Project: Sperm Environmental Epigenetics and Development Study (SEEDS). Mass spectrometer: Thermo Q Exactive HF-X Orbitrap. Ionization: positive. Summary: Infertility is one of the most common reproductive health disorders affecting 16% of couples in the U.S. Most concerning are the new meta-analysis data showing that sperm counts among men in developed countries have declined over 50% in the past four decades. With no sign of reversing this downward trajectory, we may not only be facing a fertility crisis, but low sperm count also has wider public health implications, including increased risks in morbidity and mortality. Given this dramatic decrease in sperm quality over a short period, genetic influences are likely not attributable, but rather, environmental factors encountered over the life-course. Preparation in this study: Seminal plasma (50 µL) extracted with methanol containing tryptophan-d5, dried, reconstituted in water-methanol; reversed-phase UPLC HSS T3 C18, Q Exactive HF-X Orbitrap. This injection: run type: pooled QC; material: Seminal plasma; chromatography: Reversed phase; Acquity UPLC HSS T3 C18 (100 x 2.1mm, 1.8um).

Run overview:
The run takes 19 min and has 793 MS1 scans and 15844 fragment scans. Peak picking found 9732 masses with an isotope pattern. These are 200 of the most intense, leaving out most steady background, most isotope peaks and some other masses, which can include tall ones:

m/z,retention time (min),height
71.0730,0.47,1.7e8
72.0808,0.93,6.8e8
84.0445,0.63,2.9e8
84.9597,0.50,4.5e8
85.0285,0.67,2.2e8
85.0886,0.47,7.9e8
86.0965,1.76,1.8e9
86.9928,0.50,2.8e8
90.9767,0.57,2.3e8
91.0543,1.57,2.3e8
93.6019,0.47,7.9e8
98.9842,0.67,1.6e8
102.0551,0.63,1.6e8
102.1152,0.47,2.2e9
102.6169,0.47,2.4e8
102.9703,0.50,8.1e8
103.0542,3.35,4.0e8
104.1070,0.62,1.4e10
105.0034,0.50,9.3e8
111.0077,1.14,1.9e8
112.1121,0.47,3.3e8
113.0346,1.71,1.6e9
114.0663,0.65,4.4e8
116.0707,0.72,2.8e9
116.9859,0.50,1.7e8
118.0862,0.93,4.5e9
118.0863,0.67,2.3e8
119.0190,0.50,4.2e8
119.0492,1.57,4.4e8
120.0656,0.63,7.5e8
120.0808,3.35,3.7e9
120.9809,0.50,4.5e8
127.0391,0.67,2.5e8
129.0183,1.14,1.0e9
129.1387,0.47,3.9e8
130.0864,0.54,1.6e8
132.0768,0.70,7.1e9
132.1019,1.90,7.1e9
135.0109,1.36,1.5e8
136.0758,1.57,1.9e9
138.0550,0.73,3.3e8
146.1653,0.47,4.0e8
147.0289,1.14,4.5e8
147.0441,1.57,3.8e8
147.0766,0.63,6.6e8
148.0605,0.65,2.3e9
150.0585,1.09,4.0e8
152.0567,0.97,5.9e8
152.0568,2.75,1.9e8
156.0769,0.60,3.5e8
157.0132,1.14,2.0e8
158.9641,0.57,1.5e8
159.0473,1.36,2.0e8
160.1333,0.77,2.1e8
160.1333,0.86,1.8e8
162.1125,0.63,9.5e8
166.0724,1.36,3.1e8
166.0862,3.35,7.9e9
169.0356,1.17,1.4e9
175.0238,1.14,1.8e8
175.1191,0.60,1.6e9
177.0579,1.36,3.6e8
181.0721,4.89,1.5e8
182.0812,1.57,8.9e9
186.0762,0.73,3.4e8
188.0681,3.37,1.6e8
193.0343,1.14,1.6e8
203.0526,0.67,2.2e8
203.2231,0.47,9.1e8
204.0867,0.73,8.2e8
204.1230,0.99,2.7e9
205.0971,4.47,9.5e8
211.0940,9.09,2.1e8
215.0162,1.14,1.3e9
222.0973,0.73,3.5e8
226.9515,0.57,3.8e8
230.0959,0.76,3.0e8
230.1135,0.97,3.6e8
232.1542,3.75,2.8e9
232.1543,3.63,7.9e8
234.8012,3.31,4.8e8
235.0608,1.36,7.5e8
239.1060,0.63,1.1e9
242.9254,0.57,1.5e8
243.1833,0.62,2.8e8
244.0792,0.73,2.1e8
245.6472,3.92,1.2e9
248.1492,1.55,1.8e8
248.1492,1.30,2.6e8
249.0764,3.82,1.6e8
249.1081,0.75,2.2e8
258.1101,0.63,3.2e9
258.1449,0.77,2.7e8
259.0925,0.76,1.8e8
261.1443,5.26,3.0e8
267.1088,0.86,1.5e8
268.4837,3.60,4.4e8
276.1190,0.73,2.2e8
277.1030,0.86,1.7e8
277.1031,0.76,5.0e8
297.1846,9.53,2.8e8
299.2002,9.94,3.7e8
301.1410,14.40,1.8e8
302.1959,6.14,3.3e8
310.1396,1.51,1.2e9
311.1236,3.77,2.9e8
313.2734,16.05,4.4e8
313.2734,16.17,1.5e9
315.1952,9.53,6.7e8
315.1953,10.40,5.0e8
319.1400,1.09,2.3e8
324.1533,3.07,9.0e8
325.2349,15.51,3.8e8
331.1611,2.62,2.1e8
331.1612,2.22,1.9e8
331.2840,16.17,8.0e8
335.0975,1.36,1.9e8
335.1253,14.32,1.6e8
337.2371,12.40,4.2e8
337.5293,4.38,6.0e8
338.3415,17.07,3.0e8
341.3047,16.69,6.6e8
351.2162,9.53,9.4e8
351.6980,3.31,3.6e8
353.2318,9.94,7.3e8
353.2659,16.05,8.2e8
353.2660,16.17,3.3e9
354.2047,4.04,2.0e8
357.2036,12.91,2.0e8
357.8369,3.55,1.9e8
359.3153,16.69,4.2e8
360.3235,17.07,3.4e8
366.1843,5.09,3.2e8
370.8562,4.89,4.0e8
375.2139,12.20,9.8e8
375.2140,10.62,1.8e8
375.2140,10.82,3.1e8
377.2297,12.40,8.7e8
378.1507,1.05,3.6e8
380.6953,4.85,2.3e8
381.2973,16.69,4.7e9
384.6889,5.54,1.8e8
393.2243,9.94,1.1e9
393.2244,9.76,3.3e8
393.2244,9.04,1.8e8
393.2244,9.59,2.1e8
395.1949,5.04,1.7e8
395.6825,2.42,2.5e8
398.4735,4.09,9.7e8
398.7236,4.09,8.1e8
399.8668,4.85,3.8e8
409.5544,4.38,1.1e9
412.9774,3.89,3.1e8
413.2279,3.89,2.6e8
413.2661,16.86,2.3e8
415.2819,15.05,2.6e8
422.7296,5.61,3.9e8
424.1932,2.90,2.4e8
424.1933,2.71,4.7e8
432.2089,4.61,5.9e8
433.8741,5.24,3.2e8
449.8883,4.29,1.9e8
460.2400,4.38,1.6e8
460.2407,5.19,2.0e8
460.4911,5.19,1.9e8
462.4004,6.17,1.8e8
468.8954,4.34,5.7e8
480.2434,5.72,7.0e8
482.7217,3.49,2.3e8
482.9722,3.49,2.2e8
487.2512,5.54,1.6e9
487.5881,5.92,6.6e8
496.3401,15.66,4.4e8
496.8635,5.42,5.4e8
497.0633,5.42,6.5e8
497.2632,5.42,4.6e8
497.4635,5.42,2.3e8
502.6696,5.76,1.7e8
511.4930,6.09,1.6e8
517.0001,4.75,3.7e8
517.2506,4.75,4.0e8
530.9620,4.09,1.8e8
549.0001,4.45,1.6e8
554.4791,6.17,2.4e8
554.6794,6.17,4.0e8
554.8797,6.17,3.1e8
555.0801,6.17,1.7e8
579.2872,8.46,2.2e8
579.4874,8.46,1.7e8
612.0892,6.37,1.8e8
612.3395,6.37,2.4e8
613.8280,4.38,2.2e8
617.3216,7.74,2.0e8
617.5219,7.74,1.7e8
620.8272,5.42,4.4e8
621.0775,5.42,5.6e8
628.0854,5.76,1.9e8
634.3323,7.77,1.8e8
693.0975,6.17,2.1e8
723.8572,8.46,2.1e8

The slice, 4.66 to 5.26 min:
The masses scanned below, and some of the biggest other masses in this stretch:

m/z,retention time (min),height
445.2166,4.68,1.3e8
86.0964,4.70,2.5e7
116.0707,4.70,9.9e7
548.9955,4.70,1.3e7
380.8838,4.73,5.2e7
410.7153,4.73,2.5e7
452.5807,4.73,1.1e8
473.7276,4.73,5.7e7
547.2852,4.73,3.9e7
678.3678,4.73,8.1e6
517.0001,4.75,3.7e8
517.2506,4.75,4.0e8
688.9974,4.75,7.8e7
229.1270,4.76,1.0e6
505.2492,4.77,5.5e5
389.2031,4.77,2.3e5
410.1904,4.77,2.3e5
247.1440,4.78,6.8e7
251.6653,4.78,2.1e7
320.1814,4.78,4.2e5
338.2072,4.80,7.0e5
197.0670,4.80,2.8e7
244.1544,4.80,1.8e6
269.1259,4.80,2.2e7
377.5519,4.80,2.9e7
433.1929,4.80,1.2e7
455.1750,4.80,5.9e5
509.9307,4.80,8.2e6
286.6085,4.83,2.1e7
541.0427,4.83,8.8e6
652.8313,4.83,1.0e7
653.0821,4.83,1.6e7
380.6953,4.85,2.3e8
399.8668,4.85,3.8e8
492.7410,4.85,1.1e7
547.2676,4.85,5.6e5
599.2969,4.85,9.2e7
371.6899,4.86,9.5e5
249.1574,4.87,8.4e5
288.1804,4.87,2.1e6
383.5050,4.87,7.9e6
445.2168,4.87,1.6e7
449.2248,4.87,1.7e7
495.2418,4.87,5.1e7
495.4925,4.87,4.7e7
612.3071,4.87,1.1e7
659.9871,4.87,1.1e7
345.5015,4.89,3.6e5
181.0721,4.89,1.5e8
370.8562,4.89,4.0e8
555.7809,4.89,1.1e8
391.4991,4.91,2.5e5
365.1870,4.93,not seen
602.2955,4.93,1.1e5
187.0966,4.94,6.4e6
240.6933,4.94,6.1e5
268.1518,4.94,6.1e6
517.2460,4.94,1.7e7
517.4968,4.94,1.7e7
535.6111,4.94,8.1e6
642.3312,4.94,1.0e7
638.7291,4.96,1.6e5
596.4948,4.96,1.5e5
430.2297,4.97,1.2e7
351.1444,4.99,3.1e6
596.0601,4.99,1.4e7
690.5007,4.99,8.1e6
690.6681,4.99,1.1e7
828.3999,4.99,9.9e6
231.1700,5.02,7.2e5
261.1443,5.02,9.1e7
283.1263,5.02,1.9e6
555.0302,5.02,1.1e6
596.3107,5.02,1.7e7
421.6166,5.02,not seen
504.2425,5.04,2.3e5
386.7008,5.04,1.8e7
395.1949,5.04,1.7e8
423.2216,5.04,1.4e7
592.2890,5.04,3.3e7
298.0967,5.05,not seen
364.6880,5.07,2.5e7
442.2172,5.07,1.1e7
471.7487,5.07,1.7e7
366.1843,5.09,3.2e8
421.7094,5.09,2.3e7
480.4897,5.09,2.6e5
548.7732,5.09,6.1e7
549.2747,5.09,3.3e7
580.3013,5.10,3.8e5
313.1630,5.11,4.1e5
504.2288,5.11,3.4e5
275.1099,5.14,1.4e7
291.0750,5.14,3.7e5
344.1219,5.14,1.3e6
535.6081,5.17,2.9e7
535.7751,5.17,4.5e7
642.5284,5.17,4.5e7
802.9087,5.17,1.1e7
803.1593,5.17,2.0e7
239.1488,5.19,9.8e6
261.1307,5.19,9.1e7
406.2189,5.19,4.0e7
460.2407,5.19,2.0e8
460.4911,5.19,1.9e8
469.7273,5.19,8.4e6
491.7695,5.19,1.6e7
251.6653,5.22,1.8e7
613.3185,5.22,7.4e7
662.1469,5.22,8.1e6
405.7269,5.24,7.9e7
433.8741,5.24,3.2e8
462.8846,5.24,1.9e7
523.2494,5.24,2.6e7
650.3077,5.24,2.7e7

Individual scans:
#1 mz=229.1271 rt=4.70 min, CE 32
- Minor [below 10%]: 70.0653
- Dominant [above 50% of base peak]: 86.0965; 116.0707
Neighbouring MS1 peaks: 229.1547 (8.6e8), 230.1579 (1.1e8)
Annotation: Fragments with one fitting formula: 116.0707 C5H10NO2+, 70.0653 C4H8N+. The spectrum may be mixed.

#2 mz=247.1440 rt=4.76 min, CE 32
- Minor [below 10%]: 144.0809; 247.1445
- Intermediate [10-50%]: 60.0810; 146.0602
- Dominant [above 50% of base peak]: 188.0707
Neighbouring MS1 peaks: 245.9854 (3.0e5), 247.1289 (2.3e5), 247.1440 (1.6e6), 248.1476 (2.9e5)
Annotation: [M+H]+ of Hypaphorine (C14H18N2O2); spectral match. O=C([O-])C(Cc1c[nH]c2ccccc12)[N+](C)(C)C.
Annotated peaks: 60.0810 = C3H10N+ protonated trimethylamine | 144.0809 = C10H10N+ | 146.0602 = C9H8NO+ | 188.0707 = C11H10NO2+ | 247.1445 = precursor

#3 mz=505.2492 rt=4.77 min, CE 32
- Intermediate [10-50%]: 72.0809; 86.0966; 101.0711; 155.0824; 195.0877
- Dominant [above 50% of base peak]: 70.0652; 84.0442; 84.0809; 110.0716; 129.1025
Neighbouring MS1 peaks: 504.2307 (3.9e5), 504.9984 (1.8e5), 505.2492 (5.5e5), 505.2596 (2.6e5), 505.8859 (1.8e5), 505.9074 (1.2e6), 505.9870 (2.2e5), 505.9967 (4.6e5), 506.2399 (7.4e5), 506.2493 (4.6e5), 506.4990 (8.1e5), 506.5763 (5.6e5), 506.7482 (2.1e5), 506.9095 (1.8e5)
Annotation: Fragments with one fitting formula: 129.1025 C6H13N2O+, 110.0716 C5H8N3+, 101.0711 C4H9N2O+, 86.0966 C5H12N+, 84.0809 C5H10N+, 84.0442 C4H6NO+, 72.0809 C4H10N+, 70.0652 C4H8N+. Often a marker: 110.0716 (histidine immonium), 86.0966 (leucine or isoleucine immonium), 84.0809 (lysine or pipecolate immonium); isomers are possible. The spectrum may be mixed.

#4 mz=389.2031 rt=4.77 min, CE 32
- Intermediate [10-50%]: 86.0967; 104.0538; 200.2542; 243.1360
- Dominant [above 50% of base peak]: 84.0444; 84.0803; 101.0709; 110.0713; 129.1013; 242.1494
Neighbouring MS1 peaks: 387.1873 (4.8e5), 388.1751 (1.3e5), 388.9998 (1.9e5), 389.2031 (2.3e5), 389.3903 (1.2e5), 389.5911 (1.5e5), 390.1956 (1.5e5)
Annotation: Best ion formula, uncertain: C16H29N4O7+. This ion alone may not settle the call. The spectrum may be mixed.
Annotated peaks: 84.0444 = C4H6NO+ | 84.0803 = C5H10N+ | 86.0967 = C5H12N+ | 101.0709 = C4H9N2O+ | 110.0713 = C5H8N3+ | 242.1494 = C11H20N3O3+ | 243.1360 = C14H17N3O+•

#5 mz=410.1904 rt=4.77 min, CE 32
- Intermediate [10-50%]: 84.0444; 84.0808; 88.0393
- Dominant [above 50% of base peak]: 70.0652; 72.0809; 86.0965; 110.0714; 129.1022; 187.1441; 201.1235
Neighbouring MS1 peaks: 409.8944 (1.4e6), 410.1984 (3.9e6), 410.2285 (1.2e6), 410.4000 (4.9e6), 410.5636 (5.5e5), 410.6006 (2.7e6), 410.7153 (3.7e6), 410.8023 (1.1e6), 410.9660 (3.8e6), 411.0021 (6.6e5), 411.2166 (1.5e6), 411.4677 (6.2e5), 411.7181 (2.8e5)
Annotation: Fragments with one fitting formula: 129.1022 C6H13N2O+, 110.0714 C5H8N3+, 88.0393 C3H6NO2+, 86.0965 C5H12N+, 84.0808 C5H10N+, 84.0444 C4H6NO+, 72.0809 C4H10N+, 70.0652 C4H8N+. Often a marker: 110.0714 (histidine immonium), 86.0965 (leucine or isoleucine immonium), 84.0808 (lysine or pipecolate immonium); isomers are possible. The spectrum may be mixed.

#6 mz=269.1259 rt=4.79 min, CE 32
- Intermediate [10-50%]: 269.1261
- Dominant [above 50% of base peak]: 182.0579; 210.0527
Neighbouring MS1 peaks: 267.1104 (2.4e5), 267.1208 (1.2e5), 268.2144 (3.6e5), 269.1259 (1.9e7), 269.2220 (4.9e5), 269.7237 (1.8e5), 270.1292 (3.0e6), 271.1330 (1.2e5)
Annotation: Comes out with scan 2, and together they fit one molecule, C14H18N2O2, as [M+H]+ there and [M+Na]+ here. Likely Hypaphorine, C[N+](C)(C)C(Cc1c[nH]c2ccccc12)C(=O)O or a close isomer (C14H18N2O2, [M+Na]+). This scan alone may not settle the call.
Annotated peaks: 182.0579 = C10H9NNaO+ | 210.0527 = C11H9NNaO2+ | 269.1261 = precursor
Candidates, with the chance of each: 0.33 Hypaphorine, C[N+](C)(C)C(Cc1c[nH]c2ccccc12)C(=O)O as [M+Na]+ | 0.18 3-(1H-indol-3-yl)-2-(propylamino)propanoic acid, CCCNC(Cc1c[nH]c2ccccc12)C(=O)O as [M+Na]+ | 0.04 3-(1H-indol-3-yl)-2-(propan-2-ylamino)propanoic acid, CC(C)NC(Cc1c[nH]c2ccccc12)C(=O)O as [M+Na]+ | 0.45 none of these

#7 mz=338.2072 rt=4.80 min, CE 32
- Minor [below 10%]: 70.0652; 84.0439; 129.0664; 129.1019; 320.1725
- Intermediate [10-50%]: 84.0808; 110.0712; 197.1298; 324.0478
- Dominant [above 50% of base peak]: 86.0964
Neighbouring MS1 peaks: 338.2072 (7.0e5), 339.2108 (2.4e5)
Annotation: Ranked ion formulas (unconfirmed): C17H28N3O4+, score 0.88. The first would be C17H27N3O4 as [M+H]+. If C17H28N3O4+: assigned ions: 129.1019 C6H13N2O+, 129.0664 C5H9N2O2+, 110.0712 C5H8N3+, 86.0964 C5H12N+, 84.0808 C5H10N+, 84.0439 C4H6NO+, 70.0652 C4H8N+.

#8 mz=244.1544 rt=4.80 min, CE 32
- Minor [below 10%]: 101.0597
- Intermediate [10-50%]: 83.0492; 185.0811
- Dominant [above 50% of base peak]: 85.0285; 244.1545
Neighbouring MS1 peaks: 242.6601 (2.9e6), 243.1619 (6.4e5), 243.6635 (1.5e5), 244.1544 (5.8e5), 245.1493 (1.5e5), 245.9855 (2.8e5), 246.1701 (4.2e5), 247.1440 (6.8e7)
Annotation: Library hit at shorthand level: CAR 5:1 | C12H22NO4 | [M]+.
Annotated peaks: 83.0492 = C5H7O+ | 85.0285 = C4H5O2+ | 101.0597 = C5H9O2+ | 185.0811 = C9H13O4+ | 244.1545 = precursor

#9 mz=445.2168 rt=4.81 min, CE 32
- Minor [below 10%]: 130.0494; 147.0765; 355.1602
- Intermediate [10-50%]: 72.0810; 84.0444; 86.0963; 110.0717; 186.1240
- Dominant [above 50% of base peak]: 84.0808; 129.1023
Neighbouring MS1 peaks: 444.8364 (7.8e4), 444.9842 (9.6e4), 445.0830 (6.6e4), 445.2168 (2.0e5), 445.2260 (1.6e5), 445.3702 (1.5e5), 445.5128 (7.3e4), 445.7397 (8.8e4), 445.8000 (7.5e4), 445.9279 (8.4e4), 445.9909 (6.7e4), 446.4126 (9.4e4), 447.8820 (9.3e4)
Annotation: Likely formula C19H30N6O5 ([M+Na]+, ion C19H30N6NaO5+). This ion alone may not settle the call. The spectrum may be mixed.
Annotated peaks: 72.0810 = C4H10N+ | 84.0444 = C4H6NO+ | 84.0808 = C5H10N+ | 86.0963 = C5H12N+ | 110.0717 = C5H8N3+ | 129.1023 = C6H13N2O+ | 130.0494 = C5H8NO3+ | 147.0765 = C5H11N2O3+ | 186.1240 = C8H16N3O2+

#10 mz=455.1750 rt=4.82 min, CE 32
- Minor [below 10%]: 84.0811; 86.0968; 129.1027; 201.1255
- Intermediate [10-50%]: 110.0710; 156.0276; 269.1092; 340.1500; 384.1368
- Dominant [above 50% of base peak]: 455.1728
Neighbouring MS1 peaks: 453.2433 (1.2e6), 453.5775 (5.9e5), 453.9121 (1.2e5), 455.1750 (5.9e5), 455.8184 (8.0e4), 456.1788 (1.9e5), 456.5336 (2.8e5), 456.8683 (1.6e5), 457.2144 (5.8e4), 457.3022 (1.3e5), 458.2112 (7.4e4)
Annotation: Best ion formula, uncertain: C17H28N4NaO9+.
Annotated peaks: 84.0811 = C5H10N+ | 86.0968 = C5H12N+ | 110.0710 = C5H8N3+ | 129.1027 = C6H13N2O+ | 156.0276 = C4H7NNaO4+ | 201.1255 = C12H18NaO+ | 269.1092 = C7H17N4O7+ | 340.1500 = C15H22N3O6+ | 384.1368 = C14H23N3NaO8+ | 455.1728 = precursor

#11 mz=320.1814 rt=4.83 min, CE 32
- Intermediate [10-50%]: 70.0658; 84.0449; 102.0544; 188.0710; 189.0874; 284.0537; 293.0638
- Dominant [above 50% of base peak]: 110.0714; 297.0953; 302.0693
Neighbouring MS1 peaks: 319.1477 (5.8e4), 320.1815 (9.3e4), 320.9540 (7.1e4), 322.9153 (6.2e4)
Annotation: The ion is C13H26N3O6+. This scan alone may not settle the call. Much of the strong signal is not assigned to this ion.

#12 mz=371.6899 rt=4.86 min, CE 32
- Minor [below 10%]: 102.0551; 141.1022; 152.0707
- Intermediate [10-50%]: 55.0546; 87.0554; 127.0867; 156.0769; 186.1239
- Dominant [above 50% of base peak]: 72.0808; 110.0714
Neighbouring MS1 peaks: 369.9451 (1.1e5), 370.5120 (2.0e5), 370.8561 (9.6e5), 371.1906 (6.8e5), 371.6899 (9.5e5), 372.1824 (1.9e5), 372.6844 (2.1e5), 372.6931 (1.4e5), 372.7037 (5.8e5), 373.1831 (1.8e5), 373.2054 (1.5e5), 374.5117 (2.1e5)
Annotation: Fragments with one fitting formula: 156.0769 C6H10N3O2+, 152.0707 C8H10NO2+, 141.1022 C7H13N2O+, 127.0867 C6H11N2O+, 110.0714 C5H8N3+, 102.0551 C4H8NO2+, 87.0554 C3H7N2O+, 72.0808 C4H10N+, 55.0546 C4H7+. Often a marker: 110.0714 (histidine immonium); isomers are possible.

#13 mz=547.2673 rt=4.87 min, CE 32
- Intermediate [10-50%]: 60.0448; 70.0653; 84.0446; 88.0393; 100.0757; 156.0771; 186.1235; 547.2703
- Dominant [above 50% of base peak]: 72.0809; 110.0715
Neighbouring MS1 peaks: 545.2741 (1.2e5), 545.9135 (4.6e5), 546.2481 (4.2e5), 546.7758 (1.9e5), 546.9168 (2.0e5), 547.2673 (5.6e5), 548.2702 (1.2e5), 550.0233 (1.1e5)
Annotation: Fragments with one fitting formula: 156.0771 C6H10N3O2+, 110.0715 C5H8N3+, 100.0757 C5H10NO+, 88.0393 C3H6NO2+, 84.0446 C4H6NO+, 72.0809 C4H10N+, 70.0653 C4H8N+, 60.0448 C2H6NO+. Often a marker: 110.0715 (histidine immonium), 84.0446 (glutamate or glutamine fragment); isomers are possible.

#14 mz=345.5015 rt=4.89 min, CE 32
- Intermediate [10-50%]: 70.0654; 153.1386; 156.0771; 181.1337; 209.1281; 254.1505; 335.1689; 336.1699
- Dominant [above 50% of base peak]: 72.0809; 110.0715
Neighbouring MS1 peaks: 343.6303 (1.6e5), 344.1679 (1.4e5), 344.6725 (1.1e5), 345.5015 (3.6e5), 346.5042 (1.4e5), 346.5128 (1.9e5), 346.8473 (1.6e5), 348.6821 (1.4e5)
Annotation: Fragments with one fitting formula: 110.0715 C5H8N3+, 72.0809 C4H10N+, 70.0654 C4H8N+. Often a marker: 110.0715 (histidine immonium); isomers are possible.

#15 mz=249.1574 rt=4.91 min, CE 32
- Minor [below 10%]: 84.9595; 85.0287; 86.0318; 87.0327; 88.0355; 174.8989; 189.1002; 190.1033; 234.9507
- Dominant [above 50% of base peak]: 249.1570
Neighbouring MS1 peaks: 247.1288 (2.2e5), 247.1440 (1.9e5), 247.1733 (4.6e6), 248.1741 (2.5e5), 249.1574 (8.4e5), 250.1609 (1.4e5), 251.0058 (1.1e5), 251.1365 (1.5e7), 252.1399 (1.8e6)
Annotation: Fragments with one fitting formula: 85.0287 C4H5O2+.

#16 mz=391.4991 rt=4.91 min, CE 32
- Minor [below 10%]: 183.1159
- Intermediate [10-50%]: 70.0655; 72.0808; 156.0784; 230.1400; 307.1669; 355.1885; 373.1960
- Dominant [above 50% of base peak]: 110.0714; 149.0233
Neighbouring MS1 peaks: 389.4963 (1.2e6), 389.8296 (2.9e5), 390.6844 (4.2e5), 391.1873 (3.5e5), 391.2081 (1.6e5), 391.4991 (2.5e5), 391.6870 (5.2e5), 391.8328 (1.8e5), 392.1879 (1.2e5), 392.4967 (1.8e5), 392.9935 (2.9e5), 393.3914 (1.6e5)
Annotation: Fragments with one fitting formula: 110.0714 C5H8N3+, 72.0808 C4H10N+, 70.0655 C4H8N+. Often a marker: 110.0714 (histidine immonium); isomers are possible. The spectrum may be mixed.

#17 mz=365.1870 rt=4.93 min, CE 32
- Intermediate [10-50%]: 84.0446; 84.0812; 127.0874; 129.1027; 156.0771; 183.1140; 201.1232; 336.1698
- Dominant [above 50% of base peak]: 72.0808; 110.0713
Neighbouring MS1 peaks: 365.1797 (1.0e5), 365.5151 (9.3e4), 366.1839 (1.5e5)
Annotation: Fragments with one fitting formula: 156.0771 C6H10N3O2+, 129.1027 C6H13N2O+, 110.0713 C5H8N3+, 84.0812 C5H10N+, 84.0446 C4H6NO+, 72.0808 C4H10N+. Often a marker: 110.0713 (histidine immonium), 84.0812 (lysine or pipecolate immonium), 84.0446 (glutamate or glutamine fragment); isomers are possible.

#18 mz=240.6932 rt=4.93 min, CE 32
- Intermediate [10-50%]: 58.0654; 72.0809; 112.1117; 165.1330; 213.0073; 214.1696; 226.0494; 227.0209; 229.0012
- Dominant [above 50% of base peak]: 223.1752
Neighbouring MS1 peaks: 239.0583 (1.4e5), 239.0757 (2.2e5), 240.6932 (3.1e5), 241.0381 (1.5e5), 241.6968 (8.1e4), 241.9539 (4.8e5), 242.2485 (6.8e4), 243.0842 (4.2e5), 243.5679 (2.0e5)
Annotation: No confident match or formula.

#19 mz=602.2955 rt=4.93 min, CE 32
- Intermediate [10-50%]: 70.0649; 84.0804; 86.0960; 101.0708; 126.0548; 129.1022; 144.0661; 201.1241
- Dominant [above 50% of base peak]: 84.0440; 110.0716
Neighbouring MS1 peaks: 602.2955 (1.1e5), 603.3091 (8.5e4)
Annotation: Fragments with one fitting formula: 144.0661 C6H10NO3+, 129.1022 C6H13N2O+, 126.0548 C6H8NO2+, 110.0716 C5H8N3+, 101.0708 C4H9N2O+, 86.0960 C5H12N+, 84.0804 C5H10N+, 84.0440 C4H6NO+, 70.0649 C4H8N+. Often a marker: 110.0716 (histidine immonium), 86.0960 (leucine or isoleucine immonium), 84.0804 (lysine or pipecolate immonium); isomers are possible.

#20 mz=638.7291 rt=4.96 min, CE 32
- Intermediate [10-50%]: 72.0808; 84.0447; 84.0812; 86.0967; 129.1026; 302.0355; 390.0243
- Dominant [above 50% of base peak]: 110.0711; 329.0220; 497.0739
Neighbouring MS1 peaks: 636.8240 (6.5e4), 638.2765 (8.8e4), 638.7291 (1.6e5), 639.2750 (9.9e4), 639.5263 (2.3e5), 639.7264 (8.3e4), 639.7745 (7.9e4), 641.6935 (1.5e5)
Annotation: Fragments with one fitting formula: 129.1026 C6H13N2O+, 110.0711 C5H8N3+, 86.0967 C5H12N+, 84.0812 C5H10N+, 84.0447 C4H6NO+, 72.0808 C4H10N+. Often a marker: 110.0711 (histidine immonium), 86.0967 (leucine or isoleucine immonium), 84.0812 (lysine or pipecolate immonium); isomers are possible. The spectrum may be mixed.

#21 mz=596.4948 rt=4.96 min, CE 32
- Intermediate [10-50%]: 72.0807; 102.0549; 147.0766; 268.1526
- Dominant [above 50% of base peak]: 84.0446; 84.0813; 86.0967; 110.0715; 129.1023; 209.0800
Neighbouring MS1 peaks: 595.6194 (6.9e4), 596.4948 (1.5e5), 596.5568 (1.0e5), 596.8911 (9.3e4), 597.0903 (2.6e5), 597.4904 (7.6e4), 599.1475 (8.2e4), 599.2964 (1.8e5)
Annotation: Fragments with one fitting formula: 147.0766 C5H11N2O3+, 129.1023 C6H13N2O+, 110.0715 C5H8N3+, 102.0549 C4H8NO2+, 86.0967 C5H12N+, 84.0813 C5H10N+, 84.0446 C4H6NO+, 72.0807 C4H10N+. Often a marker: 110.0715 (histidine immonium), 86.0967 (leucine or isoleucine immonium), 84.0813 (lysine or pipecolate immonium); isomers are possible. The spectrum may be mixed.

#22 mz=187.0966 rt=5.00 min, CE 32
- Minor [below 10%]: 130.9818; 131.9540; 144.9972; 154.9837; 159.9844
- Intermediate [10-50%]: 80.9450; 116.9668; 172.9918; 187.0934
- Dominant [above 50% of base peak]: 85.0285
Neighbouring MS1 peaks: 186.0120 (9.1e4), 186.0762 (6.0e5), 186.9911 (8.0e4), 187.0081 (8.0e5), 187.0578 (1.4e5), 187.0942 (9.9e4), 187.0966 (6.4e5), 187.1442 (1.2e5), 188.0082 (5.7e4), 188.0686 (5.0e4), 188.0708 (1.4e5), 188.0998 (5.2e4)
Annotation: Best ion formula, uncertain: C9H15O4+. The spectrum may be mixed.
Annotated peaks: 85.0285 = C4H5O2+

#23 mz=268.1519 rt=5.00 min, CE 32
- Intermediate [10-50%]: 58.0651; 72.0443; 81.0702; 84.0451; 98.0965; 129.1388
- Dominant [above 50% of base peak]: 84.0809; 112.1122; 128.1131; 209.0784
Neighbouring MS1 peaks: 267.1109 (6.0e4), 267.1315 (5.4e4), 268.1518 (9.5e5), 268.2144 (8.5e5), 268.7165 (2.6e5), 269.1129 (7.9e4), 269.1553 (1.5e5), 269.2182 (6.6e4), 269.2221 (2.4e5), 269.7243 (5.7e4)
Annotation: Likely formula C12H23NO4 ([M+Na]+, ion C12H23NNaO4+). This scan alone may not settle the call. The spectrum may be mixed.
Annotated peaks: 58.0651 = C3H8N+ | 72.0443 = C3H6NO+ | 81.0702 = C6H9+ | 84.0451 = C4H6NO+ | 84.0809 = C5H10N+ | 98.0965 = C6H12N+ | 112.1122 = C7H14N+ | 209.0784 = C9H14NaO4+

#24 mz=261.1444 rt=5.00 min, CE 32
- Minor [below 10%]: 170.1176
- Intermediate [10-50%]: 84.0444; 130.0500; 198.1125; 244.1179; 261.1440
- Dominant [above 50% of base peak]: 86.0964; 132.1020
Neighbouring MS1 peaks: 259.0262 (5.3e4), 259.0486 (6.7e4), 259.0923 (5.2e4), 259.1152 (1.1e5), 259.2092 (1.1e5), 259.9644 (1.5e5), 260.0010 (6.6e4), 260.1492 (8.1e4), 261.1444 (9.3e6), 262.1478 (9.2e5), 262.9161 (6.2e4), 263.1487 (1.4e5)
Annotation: Putatively gamma-Glutamylleucine (C11H20N2O5, [M+H]+): CC(C)CC(N=C(O)CCC(N)C(=O)O)C(=O)O Regioisomers cannot be ruled out by MS2.
Annotated peaks: 84.0444 = C4H6NO+ | 86.0964 = C5H12N+ | 130.0500 = C5H8NO3+ | 132.1020 = C6H14NO2+ | 170.1176 = C9H16NO2+ | 198.1125 = C10H16NO3+ | 244.1179 = C11H18NO5+ | 261.1440 = precursor

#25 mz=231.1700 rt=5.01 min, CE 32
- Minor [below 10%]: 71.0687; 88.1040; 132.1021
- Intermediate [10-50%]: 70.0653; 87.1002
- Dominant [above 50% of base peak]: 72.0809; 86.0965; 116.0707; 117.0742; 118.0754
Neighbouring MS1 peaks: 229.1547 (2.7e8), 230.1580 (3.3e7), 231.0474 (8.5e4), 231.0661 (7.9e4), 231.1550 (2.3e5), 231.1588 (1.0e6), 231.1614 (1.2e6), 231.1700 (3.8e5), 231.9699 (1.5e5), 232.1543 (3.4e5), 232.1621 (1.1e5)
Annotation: Fragments with one fitting formula: 116.0707 C5H10NO2+, 86.0965 C5H12N+, 72.0809 C4H10N+, 70.0653 C4H8N+. Often a marker: 86.0965 (leucine or isoleucine immonium); isomers are possible. The spectrum may be mixed.

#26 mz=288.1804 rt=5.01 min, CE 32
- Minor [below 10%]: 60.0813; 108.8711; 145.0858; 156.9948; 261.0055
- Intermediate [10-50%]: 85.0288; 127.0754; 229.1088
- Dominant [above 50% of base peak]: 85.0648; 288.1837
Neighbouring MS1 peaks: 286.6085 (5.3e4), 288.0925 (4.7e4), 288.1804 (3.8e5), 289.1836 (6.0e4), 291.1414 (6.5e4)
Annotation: Ranked ion formulas (unconfirmed): C14H26NO5+, score 0.76. The first would be C14H25NO5 as [M+H]+. If C14H26NO5+: fragment formulas: 145.0858 C7H13O3+, 127.0754 C7H11O2+, 85.0648 C5H9O+, 85.0288 C4H5O2+, 60.0813 C3H10N+.

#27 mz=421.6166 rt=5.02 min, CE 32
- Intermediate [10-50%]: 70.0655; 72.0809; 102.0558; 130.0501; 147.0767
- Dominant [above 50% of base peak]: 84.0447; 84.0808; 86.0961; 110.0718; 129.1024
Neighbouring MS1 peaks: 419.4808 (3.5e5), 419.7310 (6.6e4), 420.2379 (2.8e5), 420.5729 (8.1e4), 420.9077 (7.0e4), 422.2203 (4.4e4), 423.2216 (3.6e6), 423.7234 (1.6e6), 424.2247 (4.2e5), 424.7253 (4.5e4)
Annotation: Fragments with one fitting formula: 147.0767 C5H11N2O3+, 130.0501 C5H8NO3+, 129.1024 C6H13N2O+, 110.0718 C5H8N3+, 86.0961 C5H12N+, 84.0808 C5H10N+, 84.0447 C4H6NO+, 72.0809 C4H10N+, 70.0655 C4H8N+. Often a marker: 110.0718 (histidine immonium), 86.0961 (leucine or isoleucine immonium), 84.0808 (lysine or pipecolate immonium); isomers are possible.

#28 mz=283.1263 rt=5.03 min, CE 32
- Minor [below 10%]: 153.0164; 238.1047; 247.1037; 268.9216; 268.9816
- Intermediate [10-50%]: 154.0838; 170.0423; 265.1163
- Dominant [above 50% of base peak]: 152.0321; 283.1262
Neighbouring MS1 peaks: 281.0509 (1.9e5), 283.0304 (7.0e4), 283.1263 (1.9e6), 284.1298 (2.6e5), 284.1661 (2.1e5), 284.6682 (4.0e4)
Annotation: Elutes with scan 24, and together they fit one molecule, C11H20N2O5, as [M+H]+ there and [M+Na]+ here. [M+Na]+ of C11H20N2O5; a weak lead is gamma-Glutamylleucine, CC(C)CC(NC(=O)CCC(N)C(=O)O)C(=O)O or something close to it.
Annotated peaks: 152.0321 = C5H7NNaO3+ | 153.0164 = C5H6NaO4+ | 154.0838 = C6H13NNaO2+ | 170.0423 = C5H9NNaO4+ | 238.1047 = C10H17NNaO4+ | 265.1163 = C11H18N2NaO4+ | 283.1262 = precursor
Candidates for C11H20N2O5 [M+Na]+, with the chance of each: 0.15 gamma-Glutamylleucine, CC(C)CC(NC(=O)CCC(N)C(=O)O)C(=O)O | 0.05 gamma-Glu-Ile, CCC(C)C(NC(=O)CCC(N)C(=O)O)C(=O)O | 0.80 none of these

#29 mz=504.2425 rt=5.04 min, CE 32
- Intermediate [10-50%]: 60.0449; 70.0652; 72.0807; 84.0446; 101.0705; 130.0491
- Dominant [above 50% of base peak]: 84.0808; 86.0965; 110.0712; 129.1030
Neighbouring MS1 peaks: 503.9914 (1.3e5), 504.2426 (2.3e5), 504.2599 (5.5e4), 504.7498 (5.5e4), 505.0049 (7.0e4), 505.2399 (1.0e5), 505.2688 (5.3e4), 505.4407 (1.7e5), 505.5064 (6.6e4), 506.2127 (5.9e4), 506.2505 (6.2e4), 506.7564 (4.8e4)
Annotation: Fragments with one fitting formula: 110.0712 C5H8N3+, 101.0705 C4H9N2O+, 86.0965 C5H12N+, 84.0808 C5H10N+, 84.0446 C4H6NO+, 72.0807 C4H10N+, 70.0652 C4H8N+, 60.0449 C2H6NO+. Often a marker: 110.0712 (histidine immonium), 86.0965 (leucine or isoleucine immonium), 84.0808 (lysine or pipecolate immonium); isomers are possible. The spectrum may be mixed.

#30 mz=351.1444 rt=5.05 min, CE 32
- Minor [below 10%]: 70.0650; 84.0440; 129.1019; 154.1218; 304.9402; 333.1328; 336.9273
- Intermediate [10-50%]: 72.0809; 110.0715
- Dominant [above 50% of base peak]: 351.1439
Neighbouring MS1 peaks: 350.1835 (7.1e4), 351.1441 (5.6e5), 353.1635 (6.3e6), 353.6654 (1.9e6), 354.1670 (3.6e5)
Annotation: Fragments with one fitting formula: 110.0715 C5H8N3+, 84.0440 C4H6NO+, 72.0809 C4H10N+, 70.0650 C4H8N+. Often a marker: 110.0715 (histidine immonium), 84.0440 (glutamate or glutamine fragment), 70.0650 (proline immonium); isomers are possible. Ranked ion formulas (unconfirmed): C19H19N4O3+, score 0.13.

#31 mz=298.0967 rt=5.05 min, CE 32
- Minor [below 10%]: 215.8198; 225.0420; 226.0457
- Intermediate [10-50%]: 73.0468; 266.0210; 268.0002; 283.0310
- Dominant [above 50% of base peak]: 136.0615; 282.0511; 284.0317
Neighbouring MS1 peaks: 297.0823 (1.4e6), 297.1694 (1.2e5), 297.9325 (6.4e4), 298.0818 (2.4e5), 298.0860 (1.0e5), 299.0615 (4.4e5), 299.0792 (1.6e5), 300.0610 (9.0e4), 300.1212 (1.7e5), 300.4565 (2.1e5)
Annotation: The ion is C11H16N5O3S+. Much of the strong signal is not assigned to this ion.

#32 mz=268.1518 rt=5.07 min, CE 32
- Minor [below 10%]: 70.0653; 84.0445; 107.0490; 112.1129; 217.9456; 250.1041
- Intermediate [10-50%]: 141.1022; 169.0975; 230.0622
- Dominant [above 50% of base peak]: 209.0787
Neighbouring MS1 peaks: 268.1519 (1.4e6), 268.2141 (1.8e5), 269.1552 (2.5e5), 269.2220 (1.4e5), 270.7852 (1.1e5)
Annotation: Likely formula C12H23NO4 ([M+Na]+, ion C12H23NNaO4+). This scan alone may not settle the call.
Annotated peaks: 70.0653 = C4H8N+ | 84.0445 = C4H6NO+ | 107.0490 = C7H7O+ | 112.1129 = C7H14N+ | 209.0787 = C9H14NaO4+

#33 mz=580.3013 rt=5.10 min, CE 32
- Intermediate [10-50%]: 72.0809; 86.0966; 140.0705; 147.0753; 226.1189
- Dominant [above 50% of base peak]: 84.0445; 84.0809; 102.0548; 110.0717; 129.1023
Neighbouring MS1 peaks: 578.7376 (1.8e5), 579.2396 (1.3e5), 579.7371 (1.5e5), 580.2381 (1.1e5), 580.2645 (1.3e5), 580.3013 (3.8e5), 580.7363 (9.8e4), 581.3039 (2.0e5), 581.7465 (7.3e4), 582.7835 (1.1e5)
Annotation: Fragments with one fitting formula: 140.0705 C7H10NO2+, 129.1023 C6H13N2O+, 110.0717 C5H8N3+, 102.0548 C4H8NO2+, 86.0966 C5H12N+, 84.0809 C5H10N+, 84.0445 C4H6NO+, 72.0809 C4H10N+. Often a marker: 110.0717 (histidine immonium), 86.0966 (leucine or isoleucine immonium), 84.0809 (lysine or pipecolate immonium); isomers are possible. The spectrum may be mixed.

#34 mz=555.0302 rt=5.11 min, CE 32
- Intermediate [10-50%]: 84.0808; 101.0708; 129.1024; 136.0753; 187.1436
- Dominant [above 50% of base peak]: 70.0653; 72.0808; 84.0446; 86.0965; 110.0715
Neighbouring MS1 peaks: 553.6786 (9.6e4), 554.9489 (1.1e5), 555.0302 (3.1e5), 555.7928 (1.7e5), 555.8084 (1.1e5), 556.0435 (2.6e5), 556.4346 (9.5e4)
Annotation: Fragments with one fitting formula: 129.1024 C6H13N2O+, 110.0715 C5H8N3+, 101.0708 C4H9N2O+, 86.0965 C5H12N+, 84.0808 C5H10N+, 84.0446 C4H6NO+, 72.0808 C4H10N+, 70.0653 C4H8N+. Often a marker: 110.0715 (histidine immonium), 86.0965 (leucine or isoleucine immonium), 84.0808 (lysine or pipecolate immonium); isomers are possible.

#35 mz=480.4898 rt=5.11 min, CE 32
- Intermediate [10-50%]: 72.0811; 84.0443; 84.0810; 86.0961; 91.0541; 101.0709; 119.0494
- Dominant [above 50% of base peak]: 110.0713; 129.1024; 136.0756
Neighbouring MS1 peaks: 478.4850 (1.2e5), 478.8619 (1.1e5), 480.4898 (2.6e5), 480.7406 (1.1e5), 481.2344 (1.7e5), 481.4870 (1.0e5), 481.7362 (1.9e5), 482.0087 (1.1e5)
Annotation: Fragments with one fitting formula: 136.0756 C8H10NO+, 129.1024 C6H13N2O+, 110.0713 C5H8N3+, 101.0709 C4H9N2O+, 91.0541 C7H7+, 86.0961 C5H12N+, 84.0810 C5H10N+, 84.0443 C4H6NO+, 72.0811 C4H10N+. Often a marker: 136.0756 (tyrosine immonium), 110.0713 (histidine immonium), 86.0961 (leucine or isoleucine immonium); isomers are possible. Ranked ion formulas (unconfirmed): C30H62N3O+, score 0.16. The spectrum may be mixed.

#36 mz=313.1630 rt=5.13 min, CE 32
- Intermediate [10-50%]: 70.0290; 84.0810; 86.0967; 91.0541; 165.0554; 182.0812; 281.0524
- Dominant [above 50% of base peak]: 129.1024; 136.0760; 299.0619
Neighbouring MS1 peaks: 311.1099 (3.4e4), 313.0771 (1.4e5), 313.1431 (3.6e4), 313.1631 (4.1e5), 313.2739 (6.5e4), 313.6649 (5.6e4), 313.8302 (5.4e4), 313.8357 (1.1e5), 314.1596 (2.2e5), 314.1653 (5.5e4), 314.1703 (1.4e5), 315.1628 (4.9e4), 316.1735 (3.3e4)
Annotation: Fragments with one fitting formula: 136.0760 C8H10NO+, 129.1024 C6H13N2O+, 91.0541 C7H7+, 86.0967 C5H12N+, 84.0810 C5H10N+, 70.0290 C3H4NO+. Often a marker: 136.0760 (tyrosine immonium), 91.0541 (benzyl or tropylium), 86.0967 (leucine or isoleucine immonium); isomers are possible. The spectrum may be mixed.

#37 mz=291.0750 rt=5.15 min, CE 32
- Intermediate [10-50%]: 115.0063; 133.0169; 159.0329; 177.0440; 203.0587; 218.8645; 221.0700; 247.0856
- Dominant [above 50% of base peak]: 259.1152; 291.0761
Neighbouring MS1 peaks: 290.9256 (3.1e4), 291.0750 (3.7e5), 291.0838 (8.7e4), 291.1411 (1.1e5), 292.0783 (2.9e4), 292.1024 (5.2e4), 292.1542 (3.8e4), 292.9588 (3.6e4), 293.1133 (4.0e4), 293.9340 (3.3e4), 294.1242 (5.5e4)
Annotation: Precursor loses CO2 to 247.0856, C5H8O4 to 159.0329.

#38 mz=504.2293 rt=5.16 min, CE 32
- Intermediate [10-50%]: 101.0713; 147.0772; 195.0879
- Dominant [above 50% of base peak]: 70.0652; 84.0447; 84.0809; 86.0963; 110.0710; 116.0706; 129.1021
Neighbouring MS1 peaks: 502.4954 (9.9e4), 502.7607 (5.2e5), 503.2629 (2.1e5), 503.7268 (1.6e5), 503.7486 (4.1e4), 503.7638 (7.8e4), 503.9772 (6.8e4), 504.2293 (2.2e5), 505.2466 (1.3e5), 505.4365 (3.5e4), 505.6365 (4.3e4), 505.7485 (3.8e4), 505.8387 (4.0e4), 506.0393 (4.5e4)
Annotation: Likely formula C20H33N5O10 ([M+H]+, ion C20H34N5O10+). This scan alone may not settle the call. The spectrum may be mixed.
Annotated peaks: 70.0652 = C4H8N+ | 84.0447 = C4H6NO+ | 84.0809 = C5H10N+ | 86.0963 = C5H12N+ | 101.0713 = C4H9N2O+ | 110.0710 = C5H8N3+ | 116.0706 = C5H10NO2+ | 129.1021 = C6H13N2O+ | 147.0772 = C5H11N2O3+ | 195.0879 = C8H11N4O2+

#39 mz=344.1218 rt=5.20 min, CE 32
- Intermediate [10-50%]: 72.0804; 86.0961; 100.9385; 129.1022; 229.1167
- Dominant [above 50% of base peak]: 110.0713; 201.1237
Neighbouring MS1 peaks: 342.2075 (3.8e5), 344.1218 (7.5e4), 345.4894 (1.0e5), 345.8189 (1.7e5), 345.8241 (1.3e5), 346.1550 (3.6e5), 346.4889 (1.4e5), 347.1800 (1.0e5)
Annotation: Fragments with one fitting formula: 129.1022 C6H13N2O+, 110.0713 C5H8N3+, 86.0961 C5H12N+, 72.0804 C4H10N+. Often a marker: 110.0713 (histidine immonium), 86.0961 (leucine or isoleucine immonium); isomers are possible.

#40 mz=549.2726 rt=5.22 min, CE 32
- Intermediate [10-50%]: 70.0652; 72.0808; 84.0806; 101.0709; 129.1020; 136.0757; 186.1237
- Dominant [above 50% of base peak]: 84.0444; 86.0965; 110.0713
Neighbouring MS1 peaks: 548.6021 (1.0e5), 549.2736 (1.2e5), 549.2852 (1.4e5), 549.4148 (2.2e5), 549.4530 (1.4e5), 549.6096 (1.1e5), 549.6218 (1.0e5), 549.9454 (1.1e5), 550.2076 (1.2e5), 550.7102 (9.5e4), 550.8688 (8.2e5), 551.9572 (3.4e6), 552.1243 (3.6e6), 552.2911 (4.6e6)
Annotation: Fragments with one fitting formula: 136.0757 C8H10NO+, 129.1020 C6H13N2O+, 110.0713 C5H8N3+, 101.0709 C4H9N2O+, 86.0965 C5H12N+, 84.0806 C5H10N+, 84.0444 C4H6NO+, 72.0808 C4H10N+, 70.0652 C4H8N+. Often a marker: 136.0757 (tyrosine immonium), 110.0713 (histidine immonium), 86.0965 (leucine or isoleucine immonium); isomers are possible. The spectrum may be mixed.

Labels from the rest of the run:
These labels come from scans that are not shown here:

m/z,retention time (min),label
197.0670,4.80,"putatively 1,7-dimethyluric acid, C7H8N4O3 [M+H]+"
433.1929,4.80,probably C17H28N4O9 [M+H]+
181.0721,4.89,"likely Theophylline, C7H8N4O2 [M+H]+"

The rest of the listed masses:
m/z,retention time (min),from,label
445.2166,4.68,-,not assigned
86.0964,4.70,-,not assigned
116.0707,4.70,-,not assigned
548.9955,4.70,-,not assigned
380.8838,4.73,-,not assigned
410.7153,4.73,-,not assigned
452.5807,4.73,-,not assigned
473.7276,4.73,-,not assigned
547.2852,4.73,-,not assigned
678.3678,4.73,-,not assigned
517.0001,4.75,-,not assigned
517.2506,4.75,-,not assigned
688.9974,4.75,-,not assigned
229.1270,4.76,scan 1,not assigned
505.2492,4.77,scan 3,not assigned
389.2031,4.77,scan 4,tentatively C16H29N4O7+ (the spectrum may be mixed)
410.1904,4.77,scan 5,not assigned
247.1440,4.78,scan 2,"putatively Hypaphorine, C14H18N2O2 [M+H]+"
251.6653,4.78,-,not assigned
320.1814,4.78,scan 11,probably C13H26N3O6+ (the spectrum may be mixed)
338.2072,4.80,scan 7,not assigned
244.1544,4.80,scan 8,"putatively CAR 5:1, C12H22NO4 [M]+"
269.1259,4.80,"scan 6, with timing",probably [M+Na]+ of the molecule that gives 247.1440 (putatively Hypaphorine)
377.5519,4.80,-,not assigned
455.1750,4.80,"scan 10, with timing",probably [M+Na]+ of the molecule that gives 433.1929 (C17H28N4O9)
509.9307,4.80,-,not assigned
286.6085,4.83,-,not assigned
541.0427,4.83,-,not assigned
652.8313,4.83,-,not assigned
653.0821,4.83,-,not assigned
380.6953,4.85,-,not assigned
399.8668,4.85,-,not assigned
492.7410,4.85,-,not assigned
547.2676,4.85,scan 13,not assigned
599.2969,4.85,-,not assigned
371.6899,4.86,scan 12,not assigned
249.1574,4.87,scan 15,not assigned
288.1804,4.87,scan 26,not assigned
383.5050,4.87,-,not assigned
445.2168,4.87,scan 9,probably C19H30N6O5 [M+Na]+ (the spectrum may be mixed)
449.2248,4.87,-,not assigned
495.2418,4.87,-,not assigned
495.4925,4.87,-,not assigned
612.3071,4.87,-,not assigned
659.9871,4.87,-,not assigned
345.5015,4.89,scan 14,not assigned
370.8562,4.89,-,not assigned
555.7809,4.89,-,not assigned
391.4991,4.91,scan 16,not assigned
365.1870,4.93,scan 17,not assigned
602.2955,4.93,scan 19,not assigned
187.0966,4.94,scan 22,tentatively C9H15O4+ (the spectrum may be mixed)
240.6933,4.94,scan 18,not assigned
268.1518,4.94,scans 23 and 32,probably C12H23NO4 [M+Na]+ (the spectrum may be mixed)
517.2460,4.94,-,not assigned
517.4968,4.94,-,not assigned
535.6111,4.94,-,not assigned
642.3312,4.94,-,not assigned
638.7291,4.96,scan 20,not assigned
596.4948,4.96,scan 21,not assigned
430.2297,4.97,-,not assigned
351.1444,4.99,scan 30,not assigned
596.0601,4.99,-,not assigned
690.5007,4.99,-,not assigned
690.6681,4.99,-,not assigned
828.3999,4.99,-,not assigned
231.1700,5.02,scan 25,not assigned
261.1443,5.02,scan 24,"putatively gamma-Glutamylleucine or an isomer, C11H20N2O5 [M+H]+"
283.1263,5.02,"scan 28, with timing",probably [M+Na]+ of the molecule that gives 261.1443 (putatively gamma-Glutamylleucine or an isomer)
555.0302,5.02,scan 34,not assigned
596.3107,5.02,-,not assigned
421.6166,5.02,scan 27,not assigned
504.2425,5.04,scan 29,not assigned
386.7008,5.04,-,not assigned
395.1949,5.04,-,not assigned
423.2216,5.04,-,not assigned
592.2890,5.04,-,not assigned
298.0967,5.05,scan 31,"probably C11H16N5O3S+ (the spectrum may be mixed) (not in the survey scan, so doubtful)"
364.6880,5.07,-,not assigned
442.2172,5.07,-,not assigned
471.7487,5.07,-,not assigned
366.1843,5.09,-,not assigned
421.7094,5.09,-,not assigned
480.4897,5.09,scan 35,not assigned
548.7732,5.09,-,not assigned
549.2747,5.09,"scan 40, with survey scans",probably an isotope peak of 548.7732
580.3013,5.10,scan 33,not assigned
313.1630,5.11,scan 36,not assigned
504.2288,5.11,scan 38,probably C20H33N5O10 [M+H]+ (the spectrum may be mixed)
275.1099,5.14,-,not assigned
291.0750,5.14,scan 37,not assigned
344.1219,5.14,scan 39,not assigned
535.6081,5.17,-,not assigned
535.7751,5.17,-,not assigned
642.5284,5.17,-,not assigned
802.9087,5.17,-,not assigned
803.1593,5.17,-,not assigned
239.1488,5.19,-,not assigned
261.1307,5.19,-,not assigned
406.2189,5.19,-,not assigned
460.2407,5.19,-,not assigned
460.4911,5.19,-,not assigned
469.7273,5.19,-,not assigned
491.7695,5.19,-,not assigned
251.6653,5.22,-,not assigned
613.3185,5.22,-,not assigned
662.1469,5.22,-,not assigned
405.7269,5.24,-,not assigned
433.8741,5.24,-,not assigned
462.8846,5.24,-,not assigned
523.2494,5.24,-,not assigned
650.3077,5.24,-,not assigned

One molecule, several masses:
- At 4.78 min, 2 masses probably come from one molecule, putatively Hypaphorine (C14H18N2O2): 247.1440 [M+H]+ and 269.1259 [M+Na]+.
- At 4.80 min, 2 masses probably come from one molecule, C17H28N4O9: 433.1929 [M+H]+ and 455.1750 [M+Na]+.
- At 5.02 min, 2 masses probably come from one molecule, putatively gamma-Glutamylleucine or an isomer (C11H20N2O5): 261.1443 [M+H]+ and 283.1263 [M+Na]+.